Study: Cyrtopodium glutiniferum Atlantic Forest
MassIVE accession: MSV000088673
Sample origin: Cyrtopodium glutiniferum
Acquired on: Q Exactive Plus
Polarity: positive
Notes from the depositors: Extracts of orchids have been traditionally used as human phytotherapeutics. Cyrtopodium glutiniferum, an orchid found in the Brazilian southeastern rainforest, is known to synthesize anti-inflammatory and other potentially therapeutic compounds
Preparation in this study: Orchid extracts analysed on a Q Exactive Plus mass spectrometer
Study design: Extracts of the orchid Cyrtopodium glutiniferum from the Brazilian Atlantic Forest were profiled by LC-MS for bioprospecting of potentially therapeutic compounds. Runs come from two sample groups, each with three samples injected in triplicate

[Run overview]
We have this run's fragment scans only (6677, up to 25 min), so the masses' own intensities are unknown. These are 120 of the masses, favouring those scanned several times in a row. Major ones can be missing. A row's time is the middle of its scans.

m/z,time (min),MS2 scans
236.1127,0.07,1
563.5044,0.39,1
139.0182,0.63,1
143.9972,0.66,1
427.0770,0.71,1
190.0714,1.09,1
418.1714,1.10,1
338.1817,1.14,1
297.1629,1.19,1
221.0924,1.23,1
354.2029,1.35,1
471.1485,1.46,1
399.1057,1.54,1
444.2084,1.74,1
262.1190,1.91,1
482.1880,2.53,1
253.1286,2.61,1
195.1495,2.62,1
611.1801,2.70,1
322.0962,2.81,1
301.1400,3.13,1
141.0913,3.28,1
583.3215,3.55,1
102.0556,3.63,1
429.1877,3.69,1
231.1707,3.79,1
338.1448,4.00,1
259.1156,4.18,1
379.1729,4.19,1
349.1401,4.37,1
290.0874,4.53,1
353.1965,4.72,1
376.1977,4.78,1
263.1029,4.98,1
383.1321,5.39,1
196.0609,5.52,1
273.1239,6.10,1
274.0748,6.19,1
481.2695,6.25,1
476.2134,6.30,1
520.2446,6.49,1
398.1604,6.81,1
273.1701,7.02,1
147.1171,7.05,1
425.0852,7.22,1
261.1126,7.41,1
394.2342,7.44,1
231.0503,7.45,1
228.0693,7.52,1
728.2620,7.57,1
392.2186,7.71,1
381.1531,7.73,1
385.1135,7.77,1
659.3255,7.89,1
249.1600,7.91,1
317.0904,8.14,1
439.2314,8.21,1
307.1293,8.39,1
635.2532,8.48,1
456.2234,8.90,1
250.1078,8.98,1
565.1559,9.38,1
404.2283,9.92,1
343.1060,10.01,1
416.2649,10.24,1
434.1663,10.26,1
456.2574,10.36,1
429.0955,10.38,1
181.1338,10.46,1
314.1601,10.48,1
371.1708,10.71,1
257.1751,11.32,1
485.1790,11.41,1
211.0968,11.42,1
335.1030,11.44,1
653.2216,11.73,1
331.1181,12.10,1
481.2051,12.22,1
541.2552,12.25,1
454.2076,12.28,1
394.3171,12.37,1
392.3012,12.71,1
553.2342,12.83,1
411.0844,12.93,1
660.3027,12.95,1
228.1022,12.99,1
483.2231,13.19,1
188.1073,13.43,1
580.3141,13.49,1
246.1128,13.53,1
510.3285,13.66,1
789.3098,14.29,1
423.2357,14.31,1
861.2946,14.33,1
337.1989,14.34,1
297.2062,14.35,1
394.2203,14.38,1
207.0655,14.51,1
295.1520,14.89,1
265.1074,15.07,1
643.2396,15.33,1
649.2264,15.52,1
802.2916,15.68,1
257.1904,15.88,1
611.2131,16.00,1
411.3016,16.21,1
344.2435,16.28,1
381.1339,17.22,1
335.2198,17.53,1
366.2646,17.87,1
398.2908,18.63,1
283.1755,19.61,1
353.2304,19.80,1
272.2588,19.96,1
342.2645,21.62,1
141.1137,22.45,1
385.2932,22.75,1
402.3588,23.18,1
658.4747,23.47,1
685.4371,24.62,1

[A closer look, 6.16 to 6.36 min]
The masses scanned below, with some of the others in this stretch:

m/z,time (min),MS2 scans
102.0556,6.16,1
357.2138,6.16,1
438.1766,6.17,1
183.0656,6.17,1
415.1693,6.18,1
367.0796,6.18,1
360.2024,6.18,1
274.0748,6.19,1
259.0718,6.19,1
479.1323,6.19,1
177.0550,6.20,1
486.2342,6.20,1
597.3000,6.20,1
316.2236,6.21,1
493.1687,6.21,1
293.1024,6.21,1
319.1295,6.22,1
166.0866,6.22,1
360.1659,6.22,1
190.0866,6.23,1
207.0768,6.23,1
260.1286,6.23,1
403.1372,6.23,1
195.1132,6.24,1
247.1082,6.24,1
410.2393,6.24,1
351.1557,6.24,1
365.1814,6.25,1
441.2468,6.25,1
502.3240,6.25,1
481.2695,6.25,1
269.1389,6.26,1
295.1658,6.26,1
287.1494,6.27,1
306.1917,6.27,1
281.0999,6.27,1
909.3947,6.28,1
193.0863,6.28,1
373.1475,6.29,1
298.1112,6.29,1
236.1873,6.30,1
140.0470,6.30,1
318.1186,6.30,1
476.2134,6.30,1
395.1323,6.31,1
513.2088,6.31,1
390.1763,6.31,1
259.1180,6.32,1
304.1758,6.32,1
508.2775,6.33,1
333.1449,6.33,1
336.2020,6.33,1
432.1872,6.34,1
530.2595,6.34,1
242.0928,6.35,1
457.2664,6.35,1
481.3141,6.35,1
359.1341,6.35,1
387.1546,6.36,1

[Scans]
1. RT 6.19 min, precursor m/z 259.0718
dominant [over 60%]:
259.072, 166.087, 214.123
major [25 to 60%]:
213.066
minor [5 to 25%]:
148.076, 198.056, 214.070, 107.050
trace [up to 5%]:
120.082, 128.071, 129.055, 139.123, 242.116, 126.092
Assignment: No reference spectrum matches. Formula: undetermined. Mass differences fit CH2O2 to 213.066. Low-mass fragments fit 148.076 C9H10NO+, 107.050 C7H7O+.

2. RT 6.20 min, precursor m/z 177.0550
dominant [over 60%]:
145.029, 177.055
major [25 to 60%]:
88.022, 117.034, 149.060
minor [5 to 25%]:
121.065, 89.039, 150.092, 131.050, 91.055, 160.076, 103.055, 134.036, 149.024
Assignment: The ion is C10H9O3+. Confidence 1.00.
Assigned peaks:
  89.039: C7H5+
  91.055: C7H7+
  103.055: C8H7+
  117.034: C8H5O+
  121.065: C8H9O+
  131.050: C9H7O+
  134.036: C8H6O2+•
  145.029: C9H5O2+
  149.024: C8H5O3+
  149.060: C9H9O2+
  177.055: C10H9O3+ (precursor)

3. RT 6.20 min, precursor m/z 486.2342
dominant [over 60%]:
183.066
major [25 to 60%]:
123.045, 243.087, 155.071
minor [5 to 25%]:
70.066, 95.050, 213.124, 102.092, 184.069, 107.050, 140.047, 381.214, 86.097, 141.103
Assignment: The ion is C23H36NO10+. Confidence 1.00.
Assigned peaks:
  95.050: C6H7O+
  107.050: C7H7O+
  123.045: C7H7O2+
  155.071: C8H11O3+
  183.066: C9H11O4+
  243.087: C11H15O6+
  381.214: C17H33O9+

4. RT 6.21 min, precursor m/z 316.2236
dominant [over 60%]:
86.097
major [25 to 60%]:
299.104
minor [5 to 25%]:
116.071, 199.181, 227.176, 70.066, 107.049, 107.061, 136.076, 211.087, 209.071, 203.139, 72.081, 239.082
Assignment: Best ion formula, uncertain: C15H30N3O4+. Confidence 0.57.
Structure candidates for C15H29N3O4 [M+H]+, most likely first:
  Leu-Leu-Ala, CC(C)CC(N)C(=O)NC(CC(C)C)C(=O)NC(C)C(=O)O (20%)
  Ile-Ile-Ala, CCC(C)C(N)C(=O)NC(C(=O)NC(C)C(=O)O)C(C)CC (9%)
  Ile-Ala-Ile, CCC(C)C(N)C(=O)NC(C)C(=O)NC(C(=O)O)C(C)CC (8%)
  Ile-Leu-Ala, CCC(C)C(N)C(=O)NC(CC(C)C)C(=O)NC(C)C(=O)O (7%)
  Leu-Ile-Ala, CCC(C)C(NC(=O)C(N)CC(C)C)C(=O)NC(C)C(=O)O (4%)
  other (52%)
Assigned peaks:
  70.066: C4H8N+
  72.081: C4H10N+
  86.097: C5H12N+
  107.049: C7H7O+
  107.061: C6H7N2+
  116.071: C5H10NO2+
  136.076: C8H10NO+
  199.181: C11H23N2O+
  203.139: C9H19N2O3+
  227.176: C12H23N2O2+

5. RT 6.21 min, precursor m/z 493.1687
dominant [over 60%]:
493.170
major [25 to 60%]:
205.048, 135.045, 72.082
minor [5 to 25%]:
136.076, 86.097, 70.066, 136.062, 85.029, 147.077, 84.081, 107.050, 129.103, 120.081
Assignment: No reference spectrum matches. Formula candidates: C20H25N6O9+ 0.14. Low-mass fragments fit 147.077 C5H11N2O3+, 136.062 C5H6N5+, 129.103 C6H13N2O+, 120.081 C8H10N+, 107.050 C7H7O+, 86.097 C5H12N+, 85.029 C4H5O2+, 84.081 C5H10N+, 72.082 C4H10N+, 70.066 C4H8N+.

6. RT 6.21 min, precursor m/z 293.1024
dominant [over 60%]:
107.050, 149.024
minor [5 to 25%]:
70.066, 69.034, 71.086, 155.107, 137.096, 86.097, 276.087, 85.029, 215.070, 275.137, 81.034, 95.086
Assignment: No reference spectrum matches. Formula: undetermined. Low-mass fragments fit 155.107 C9H15O2+, 149.024 C8H5O3+, 107.050 C7H7O+, 95.086 C7H11+, 86.097 C5H12N+, 85.029 C4H5O2+, 81.034 C5H5O+, 71.086 C5H11+, 70.066 C4H8N+, 69.034 C4H5O+.

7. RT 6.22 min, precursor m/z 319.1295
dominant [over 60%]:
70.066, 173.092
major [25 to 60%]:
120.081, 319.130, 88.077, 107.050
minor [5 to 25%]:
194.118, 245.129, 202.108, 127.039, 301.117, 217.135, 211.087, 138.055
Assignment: The ion is C16H19N2O5+. Confidence 0.94.
Assigned peaks:
  70.066: C4H8N+
  88.077: C4H10NO+
  107.050: C7H7O+
  120.081: C8H10N+
  127.039: C6H7O3+
  138.055: C7H8NO2+
  173.092: C7H13N2O3+
  194.118: C11H16NO2+
  211.087: C13H11N2O+
  217.135: C13H17N2O+
  245.129: C14H17N2O2+
  319.130: C16H19N2O5+ (precursor)

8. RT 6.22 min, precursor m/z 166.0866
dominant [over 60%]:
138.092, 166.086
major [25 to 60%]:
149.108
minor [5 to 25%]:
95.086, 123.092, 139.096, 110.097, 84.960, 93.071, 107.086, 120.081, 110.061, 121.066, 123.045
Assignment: Best ion formula, uncertain: C9H12NO2+. Confidence 0.79.
Assigned peaks:
  93.071: C7H9+
  95.086: C7H11+
  107.086: C8H11+
  110.061: C6H8NO+
  110.097: C7H12N+
  120.081: C8H10N+
  121.066: C8H9O+
  123.045: C7H7O2+
  138.092: C8H12NO+
  166.086: C9H12NO2+ (precursor)

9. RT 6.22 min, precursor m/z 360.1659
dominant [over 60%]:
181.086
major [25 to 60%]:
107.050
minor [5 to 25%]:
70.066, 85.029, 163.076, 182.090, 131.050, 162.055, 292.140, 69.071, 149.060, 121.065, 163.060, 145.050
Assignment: The ion is C16H26NO8+. Confidence 1.00.
Assigned peaks:
  69.071: C5H9+
  85.029: C4H5O2+
  107.050: C7H7O+
  121.065: C8H9O+
  131.050: C9H7O+
  145.050: C6H9O4+
  149.060: C9H9O2+
  162.055: C9H8NO2+
  163.076: C10H11O2+
  181.086: C10H13O3+
  292.140: C12H22NO7+

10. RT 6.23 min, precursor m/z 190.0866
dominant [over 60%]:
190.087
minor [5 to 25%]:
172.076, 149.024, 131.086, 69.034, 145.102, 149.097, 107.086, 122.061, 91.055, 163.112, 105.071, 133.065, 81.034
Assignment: The ion is C11H12NO2+. Confidence 0.96.
Assigned peaks:
  69.034: C4H5O+
  81.034: C5H5O+
  91.055: C7H7+
  105.071: C8H9+
  107.086: C8H11+
  122.061: C7H8NO+
  131.086: C10H11+
  133.065: C9H9O+
  172.076: C11H10NO+
  190.087: C11H12NO2+ (precursor)

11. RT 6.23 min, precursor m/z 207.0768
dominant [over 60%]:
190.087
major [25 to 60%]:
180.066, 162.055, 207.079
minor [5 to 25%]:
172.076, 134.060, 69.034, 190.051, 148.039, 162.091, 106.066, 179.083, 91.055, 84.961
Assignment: Best ion formula, uncertain: C10H11N2O3+. Confidence 0.77.
Assigned peaks:
  69.034: C4H5O+
  91.055: C7H7+
  106.066: C7H8N+
  134.060: C8H8NO+
  148.039: C8H6NO2+
  162.055: C9H8NO2+
  179.083: C9H11N2O2+
  180.066: C9H10NO3+
  190.051: C10H8NO3+
  207.079: C10H11N2O3+ (precursor)

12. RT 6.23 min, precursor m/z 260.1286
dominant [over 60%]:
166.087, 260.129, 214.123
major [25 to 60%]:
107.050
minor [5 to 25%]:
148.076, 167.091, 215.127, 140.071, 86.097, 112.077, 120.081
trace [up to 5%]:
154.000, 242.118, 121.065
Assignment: Likely formula C15H17NO3 ([M+H]+, ion C15H18NO3+). Confidence 0.91.
Assigned peaks:
  86.097: C5H12N+
  107.050: C7H7O+
  112.077: C6H10NO+
  120.081: C8H10N+
  140.071: C7H10NO2+
  148.076: C9H10NO+
  166.087: C9H12NO2+
  214.123: C14H16NO+
  242.118: C15H16NO2+
  260.129: C15H18NO3+ (precursor)

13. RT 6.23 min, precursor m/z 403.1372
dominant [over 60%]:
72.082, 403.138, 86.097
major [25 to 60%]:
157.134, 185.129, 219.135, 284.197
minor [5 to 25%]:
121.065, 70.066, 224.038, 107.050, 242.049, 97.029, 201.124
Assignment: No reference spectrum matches. Formula candidates: C17H19N6O6+ 0.15. Low-mass fragments fit 157.134 C8H17N2O+, 121.065 C8H9O+, 107.050 C7H7O+, 97.029 C5H5O2+, 86.097 C5H12N+, 72.082 C4H10N+, 70.066 C4H8N+.

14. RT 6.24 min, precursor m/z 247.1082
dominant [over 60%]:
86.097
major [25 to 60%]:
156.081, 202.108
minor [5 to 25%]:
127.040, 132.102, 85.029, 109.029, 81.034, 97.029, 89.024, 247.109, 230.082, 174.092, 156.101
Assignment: Likely formula C13H14N2O3 ([M+H]+, ion C13H15N2O3+).

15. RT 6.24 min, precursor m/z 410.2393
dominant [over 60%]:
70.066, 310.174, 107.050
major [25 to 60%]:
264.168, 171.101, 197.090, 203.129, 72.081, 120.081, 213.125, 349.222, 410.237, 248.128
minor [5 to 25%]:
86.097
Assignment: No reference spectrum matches. Formula: undetermined. Low-mass fragments fit 120.081 C8H10N+, 107.050 C7H7O+, 86.097 C5H12N+, 72.081 C4H10N+, 70.066 C4H8N+.

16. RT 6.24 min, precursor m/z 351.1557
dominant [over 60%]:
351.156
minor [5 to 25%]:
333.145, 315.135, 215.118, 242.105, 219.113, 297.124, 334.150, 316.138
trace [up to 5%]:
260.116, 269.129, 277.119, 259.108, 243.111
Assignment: Likely formula C17H22N2O6 ([M+H]+, ion C17H23N2O6+). Confidence 0.81.
Assigned peaks:
  215.118: C13H15N2O+
  219.113: C12H15N2O2+
  242.105: C14H14N2O2+•
  259.108: C14H15N2O3+
  277.119: C14H17N2O4+
  297.124: C17H17N2O3+
  333.145: C17H21N2O5+
  351.156: C17H23N2O6+ (precursor)

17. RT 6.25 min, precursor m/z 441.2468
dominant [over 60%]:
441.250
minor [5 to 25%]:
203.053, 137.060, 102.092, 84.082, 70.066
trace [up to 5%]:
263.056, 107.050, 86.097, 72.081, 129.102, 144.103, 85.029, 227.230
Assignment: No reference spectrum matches. Formula: undetermined. Low-mass fragments fit 144.103 C7H14NO2+, 107.050 C7H7O+, 102.092 C5H12NO+, 86.097 C5H12N+, 85.029 C4H5O2+, 84.082 C5H10N+, 72.081 C4H10N+, 70.066 C4H8N+.

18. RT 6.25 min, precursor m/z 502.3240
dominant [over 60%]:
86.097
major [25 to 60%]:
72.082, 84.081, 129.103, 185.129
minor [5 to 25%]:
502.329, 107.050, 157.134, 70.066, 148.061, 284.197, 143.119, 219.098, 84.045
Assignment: Likely formula C23H43N5O7 ([M+H]+, ion C23H44N5O7+). This scan alone may not settle the call. Confidence 0.89.
Assigned peaks:
  70.066: C4H8N+
  72.082: C4H10N+
  84.045: C4H6NO+
  84.081: C5H10N+
  86.097: C5H12N+
  107.050: C7H7O+
  129.103: C6H13N2O+
  143.119: C7H15N2O+
  148.061: C5H10NO4+
  157.134: C8H17N2O+
  185.129: C9H17N2O2+
  219.098: C8H15N2O5+
  502.329: C23H44N5O7+ (precursor)

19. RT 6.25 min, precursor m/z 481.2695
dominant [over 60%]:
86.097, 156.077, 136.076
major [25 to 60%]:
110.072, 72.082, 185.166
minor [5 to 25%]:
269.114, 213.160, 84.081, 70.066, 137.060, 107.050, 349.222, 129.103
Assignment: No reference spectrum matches. Formula: undetermined. Low-mass fragments fit 156.077 C6H10N3O2+, 136.076 C8H10NO+, 129.103 C6H13N2O+, 110.072 C5H8N3+, 107.050 C7H7O+, 86.097 C5H12N+, 84.081 C5H10N+, 72.082 C4H10N+, 70.066 C4H8N+.

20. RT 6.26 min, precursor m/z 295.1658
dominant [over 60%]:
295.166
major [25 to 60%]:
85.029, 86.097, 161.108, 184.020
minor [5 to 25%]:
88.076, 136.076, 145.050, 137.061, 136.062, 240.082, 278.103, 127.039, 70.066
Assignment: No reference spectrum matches. Formula: undetermined. Low-mass fragments fit 145.050 C6H9O4+, 137.061 C8H9O2+, 136.076 C8H10NO+, 136.062 C5H6N5+, 88.076 C4H10NO+, 86.097 C5H12N+, 85.029 C4H5O2+, 70.066 C4H8N+.

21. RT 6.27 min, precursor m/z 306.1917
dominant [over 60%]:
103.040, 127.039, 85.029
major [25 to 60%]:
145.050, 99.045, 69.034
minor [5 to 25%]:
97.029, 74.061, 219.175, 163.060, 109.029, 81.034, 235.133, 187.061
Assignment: The ion is C14H28NO6+. Confidence 0.99.
Assigned peaks:
  69.034: C4H5O+
  81.034: C5H5O+
  85.029: C4H5O2+
  97.029: C5H5O2+
  99.045: C5H7O2+
  103.040: C4H7O3+
  109.029: C6H5O2+
  127.039: C6H7O3+
  145.050: C6H9O4+
  163.060: C6H11O5+

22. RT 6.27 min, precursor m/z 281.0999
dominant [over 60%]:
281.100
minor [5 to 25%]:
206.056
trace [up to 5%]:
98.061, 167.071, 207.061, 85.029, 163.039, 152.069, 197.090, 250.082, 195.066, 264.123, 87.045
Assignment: Likely formula C12H18O6 ([M+Na]+, ion C12H18NaO6+). Confidence 0.97.
Structure candidates for C12H18O6 [M+Na]+, most likely first:
  3-[4-(hydroxymethyl)-2,6-dimethoxyphenoxy]propane-1,2-diol, COc1cc(CO)cc(OC)c1OCC(O)CO (20%)
  3-(3,4,5-trimethoxyphenoxy)propane-1,2-diol, COc1cc(OCC(O)CO)cc(OC)c1OC (12%)
  COc1cc(CO)cc(OC)c1OC(CO)CO (in silico) (6%)
  other (62%)
Assigned peaks:
  85.029: C4H5O2+
  87.045: C4H7O2+
  163.039: C9H7O3+
  167.071: C9H11O3+
  195.066: C10H11O4+
  206.056: C9H11NaO4+•
  281.100: C12H18NaO6+ (precursor)

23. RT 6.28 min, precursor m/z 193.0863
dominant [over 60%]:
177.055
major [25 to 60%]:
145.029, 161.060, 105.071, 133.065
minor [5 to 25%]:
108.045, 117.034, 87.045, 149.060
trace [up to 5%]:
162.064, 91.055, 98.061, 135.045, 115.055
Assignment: The ion is C11H13O3+. May be an in-source fragment. Confidence 1.00.
Assigned peaks:
  87.045: C4H7O2+
  91.055: C7H7+
  105.071: C8H9+
  115.055: C9H7+
  117.034: C8H5O+
  133.065: C9H9O+
  135.045: C8H7O2+
  145.029: C9H5O2+
  149.060: C9H9O2+
  161.060: C10H9O2+
  177.055: C10H9O3+

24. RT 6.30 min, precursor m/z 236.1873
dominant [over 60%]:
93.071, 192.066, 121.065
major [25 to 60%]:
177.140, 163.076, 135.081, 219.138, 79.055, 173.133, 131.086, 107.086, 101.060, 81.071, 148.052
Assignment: The ion is C12H22N5+. This scan alone may not settle the call. Some main peaks are unassigned, so the spectrum may be mixed.

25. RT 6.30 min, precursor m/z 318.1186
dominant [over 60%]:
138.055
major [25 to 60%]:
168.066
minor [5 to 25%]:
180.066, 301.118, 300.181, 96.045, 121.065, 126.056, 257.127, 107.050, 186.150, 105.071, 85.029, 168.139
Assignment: Best ion formula, uncertain: C13H20NO8+. Confidence 0.79.
Assigned peaks:
  85.029: C4H5O2+
  96.045: C5H6NO+
  105.071: C8H9+
  107.050: C7H7O+
  121.065: C8H9O+
  126.056: C6H8NO2+
  138.055: C7H8NO2+
  168.066: C8H10NO3+
  168.139: C10H18NO+
  180.066: C9H10NO3+
  186.150: C10H20NO2+
  257.127: C12H19NO5+•
  301.118: C13H19NO7+•

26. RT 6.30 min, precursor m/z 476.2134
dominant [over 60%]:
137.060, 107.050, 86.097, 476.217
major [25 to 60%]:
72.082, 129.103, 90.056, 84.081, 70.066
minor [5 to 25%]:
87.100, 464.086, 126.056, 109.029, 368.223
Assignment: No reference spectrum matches. Formula: undetermined. Low-mass fragments fit 129.103 C6H13N2O+, 126.056 C6H8NO2+, 109.029 C6H5O2+, 107.050 C7H7O+, 90.056 C3H8NO2+, 86.097 C5H12N+, 84.081 C5H10N+, 72.082 C4H10N+, 70.066 C4H8N+.

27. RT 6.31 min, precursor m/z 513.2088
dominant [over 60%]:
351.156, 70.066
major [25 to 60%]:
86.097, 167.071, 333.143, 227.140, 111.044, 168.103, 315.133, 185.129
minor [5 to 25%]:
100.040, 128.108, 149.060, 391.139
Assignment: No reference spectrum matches. Formula: undetermined. Mass differences fit C6H10O5 to 351.156. Low-mass fragments fit 128.108 C7H14NO+, 111.044 C6H7O2+, 100.040 C4H6NO2+, 86.097 C5H12N+, 70.066 C4H8N+.

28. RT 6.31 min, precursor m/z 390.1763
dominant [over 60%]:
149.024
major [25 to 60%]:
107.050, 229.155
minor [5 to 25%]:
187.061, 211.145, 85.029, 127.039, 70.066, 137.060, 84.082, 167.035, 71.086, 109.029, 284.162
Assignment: Likely formula C17H24O9 ([M+NH4]+, ion C17H28NO9+). Confidence 0.94.
Assigned peaks:
  71.086: C5H11+
  85.029: C4H5O2+
  107.050: C7H7O+
  109.029: C6H5O2+
  127.039: C6H7O3+
  137.060: C8H9O2+
  149.024: C8H5O3+
  167.035: C8H7O4+
  187.061: C8H11O5+

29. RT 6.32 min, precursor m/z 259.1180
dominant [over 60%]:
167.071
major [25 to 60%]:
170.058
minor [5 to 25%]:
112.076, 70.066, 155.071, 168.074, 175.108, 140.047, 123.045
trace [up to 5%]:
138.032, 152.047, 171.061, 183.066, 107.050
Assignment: Comes out with scan 22, and together they fit one molecule, C12H18O6, as [M+Na]+ there and [M+H]+ here. Without that clue: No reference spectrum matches. Formula: undetermined. Low-mass fragments fit 155.071 C8H11O3+, 123.045 C7H7O2+, 112.076 C6H10NO+, 70.066 C4H8N+.

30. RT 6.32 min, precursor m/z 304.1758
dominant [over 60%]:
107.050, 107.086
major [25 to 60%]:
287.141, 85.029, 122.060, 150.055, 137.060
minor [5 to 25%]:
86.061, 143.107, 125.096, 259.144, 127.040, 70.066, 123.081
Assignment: The ion is C14H26NO6+. Confidence 0.98.
Assigned peaks:
  85.029: C4H5O2+
  107.050: C7H7O+
  107.086: C8H11+
  123.081: C8H11O+
  125.096: C8H13O+
  127.040: C6H7O3+
  137.060: C8H9O2+
  143.107: C8H15O2+

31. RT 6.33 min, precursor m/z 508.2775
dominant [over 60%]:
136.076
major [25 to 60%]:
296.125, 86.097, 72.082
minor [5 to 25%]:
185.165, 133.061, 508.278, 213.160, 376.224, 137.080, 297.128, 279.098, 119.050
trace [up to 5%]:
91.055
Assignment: Likely formula C24H37N5O7 ([M+H]+, ion C24H38N5O7+). Confidence 1.00.
Assigned peaks:
  72.082: C4H10N+
  86.097: C5H12N+
  119.050: C8H7O+
  133.061: C4H9N2O3+
  136.076: C8H10NO+
  185.165: C10H21N2O+
  213.160: C11H21N2O2+
  279.098: C13H15N2O5+
  296.125: C13H18N3O5+
  376.224: C20H30N3O4+
  508.278: C24H38N5O7+ (precursor)

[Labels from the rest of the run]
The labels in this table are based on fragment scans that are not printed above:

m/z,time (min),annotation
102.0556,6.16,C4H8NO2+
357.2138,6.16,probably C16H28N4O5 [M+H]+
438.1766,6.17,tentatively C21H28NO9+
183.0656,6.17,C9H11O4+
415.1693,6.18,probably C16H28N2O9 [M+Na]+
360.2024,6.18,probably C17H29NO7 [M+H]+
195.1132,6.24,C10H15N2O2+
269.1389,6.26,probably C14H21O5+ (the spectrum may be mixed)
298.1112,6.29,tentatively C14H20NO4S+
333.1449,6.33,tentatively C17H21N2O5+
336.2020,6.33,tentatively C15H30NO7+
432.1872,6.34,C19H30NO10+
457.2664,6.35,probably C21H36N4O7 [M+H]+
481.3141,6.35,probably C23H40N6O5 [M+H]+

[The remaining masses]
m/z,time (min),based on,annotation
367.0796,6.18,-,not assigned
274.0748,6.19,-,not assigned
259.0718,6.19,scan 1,not assigned
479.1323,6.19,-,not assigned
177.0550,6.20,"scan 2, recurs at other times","C10H9O3+ (perhaps background, or a peak's tail)"
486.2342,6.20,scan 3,C23H36NO10+
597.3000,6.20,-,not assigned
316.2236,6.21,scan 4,tentatively C15H30N3O4+
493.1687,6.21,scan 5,not assigned
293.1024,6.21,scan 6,not assigned
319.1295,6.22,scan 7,C16H19N2O5+
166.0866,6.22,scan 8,tentatively C9H12NO2+
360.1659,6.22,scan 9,C16H26NO8+
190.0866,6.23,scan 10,C11H12NO2+
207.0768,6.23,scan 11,tentatively C10H11N2O3+
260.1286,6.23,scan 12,probably C15H17NO3 [M+H]+
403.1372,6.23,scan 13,not assigned
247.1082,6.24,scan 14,probably C13H14N2O3 [M+H]+
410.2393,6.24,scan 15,not assigned
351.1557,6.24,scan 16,probably C17H22N2O6 [M+H]+
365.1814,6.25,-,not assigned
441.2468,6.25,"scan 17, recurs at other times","not assigned (perhaps background, or a peak's tail)"
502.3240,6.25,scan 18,probably C23H43N5O7 [M+H]+
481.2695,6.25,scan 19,not assigned
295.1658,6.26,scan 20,not assigned
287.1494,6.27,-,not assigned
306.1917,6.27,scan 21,C14H28NO6+
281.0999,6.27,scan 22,probably C12H18O6 [M+Na]+
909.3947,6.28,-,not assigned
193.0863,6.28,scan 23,C11H13O3+
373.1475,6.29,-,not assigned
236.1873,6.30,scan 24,probably C12H22N5+ (the spectrum may be mixed)
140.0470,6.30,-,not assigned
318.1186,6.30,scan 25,tentatively C13H20NO8+
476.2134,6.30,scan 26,not assigned
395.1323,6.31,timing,probably [M+Na]+ of the molecule that gives 390.1763 (C17H24O9)
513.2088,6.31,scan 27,not assigned
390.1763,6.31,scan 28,probably C17H24O9 [M+NH4]+
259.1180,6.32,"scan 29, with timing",probably [M+H]+ of the molecule that gives 281.0999 (C12H18O6)
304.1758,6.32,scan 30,C14H26NO6+
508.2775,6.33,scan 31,probably C24H37N5O7 [M+H]+
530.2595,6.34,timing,probably [M+Na]+ of the molecule that gives 508.2775 (C24H37N5O7)
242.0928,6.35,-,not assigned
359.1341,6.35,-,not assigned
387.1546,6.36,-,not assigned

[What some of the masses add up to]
- At 6.27 min, 2 masses probably come from one molecule, C12H18O6: 281.0999 [M+Na]+ and 259.1180 [M+H]+.
- At 6.31 min, 2 masses probably come from one molecule, C17H24O9: 390.1763 [M+NH4]+ and 395.1323 [M+Na]+.
- At 6.33 min, 2 masses probably come from one molecule, C24H37N5O7: 508.2775 [M+H]+ and 530.2595 [M+Na]+.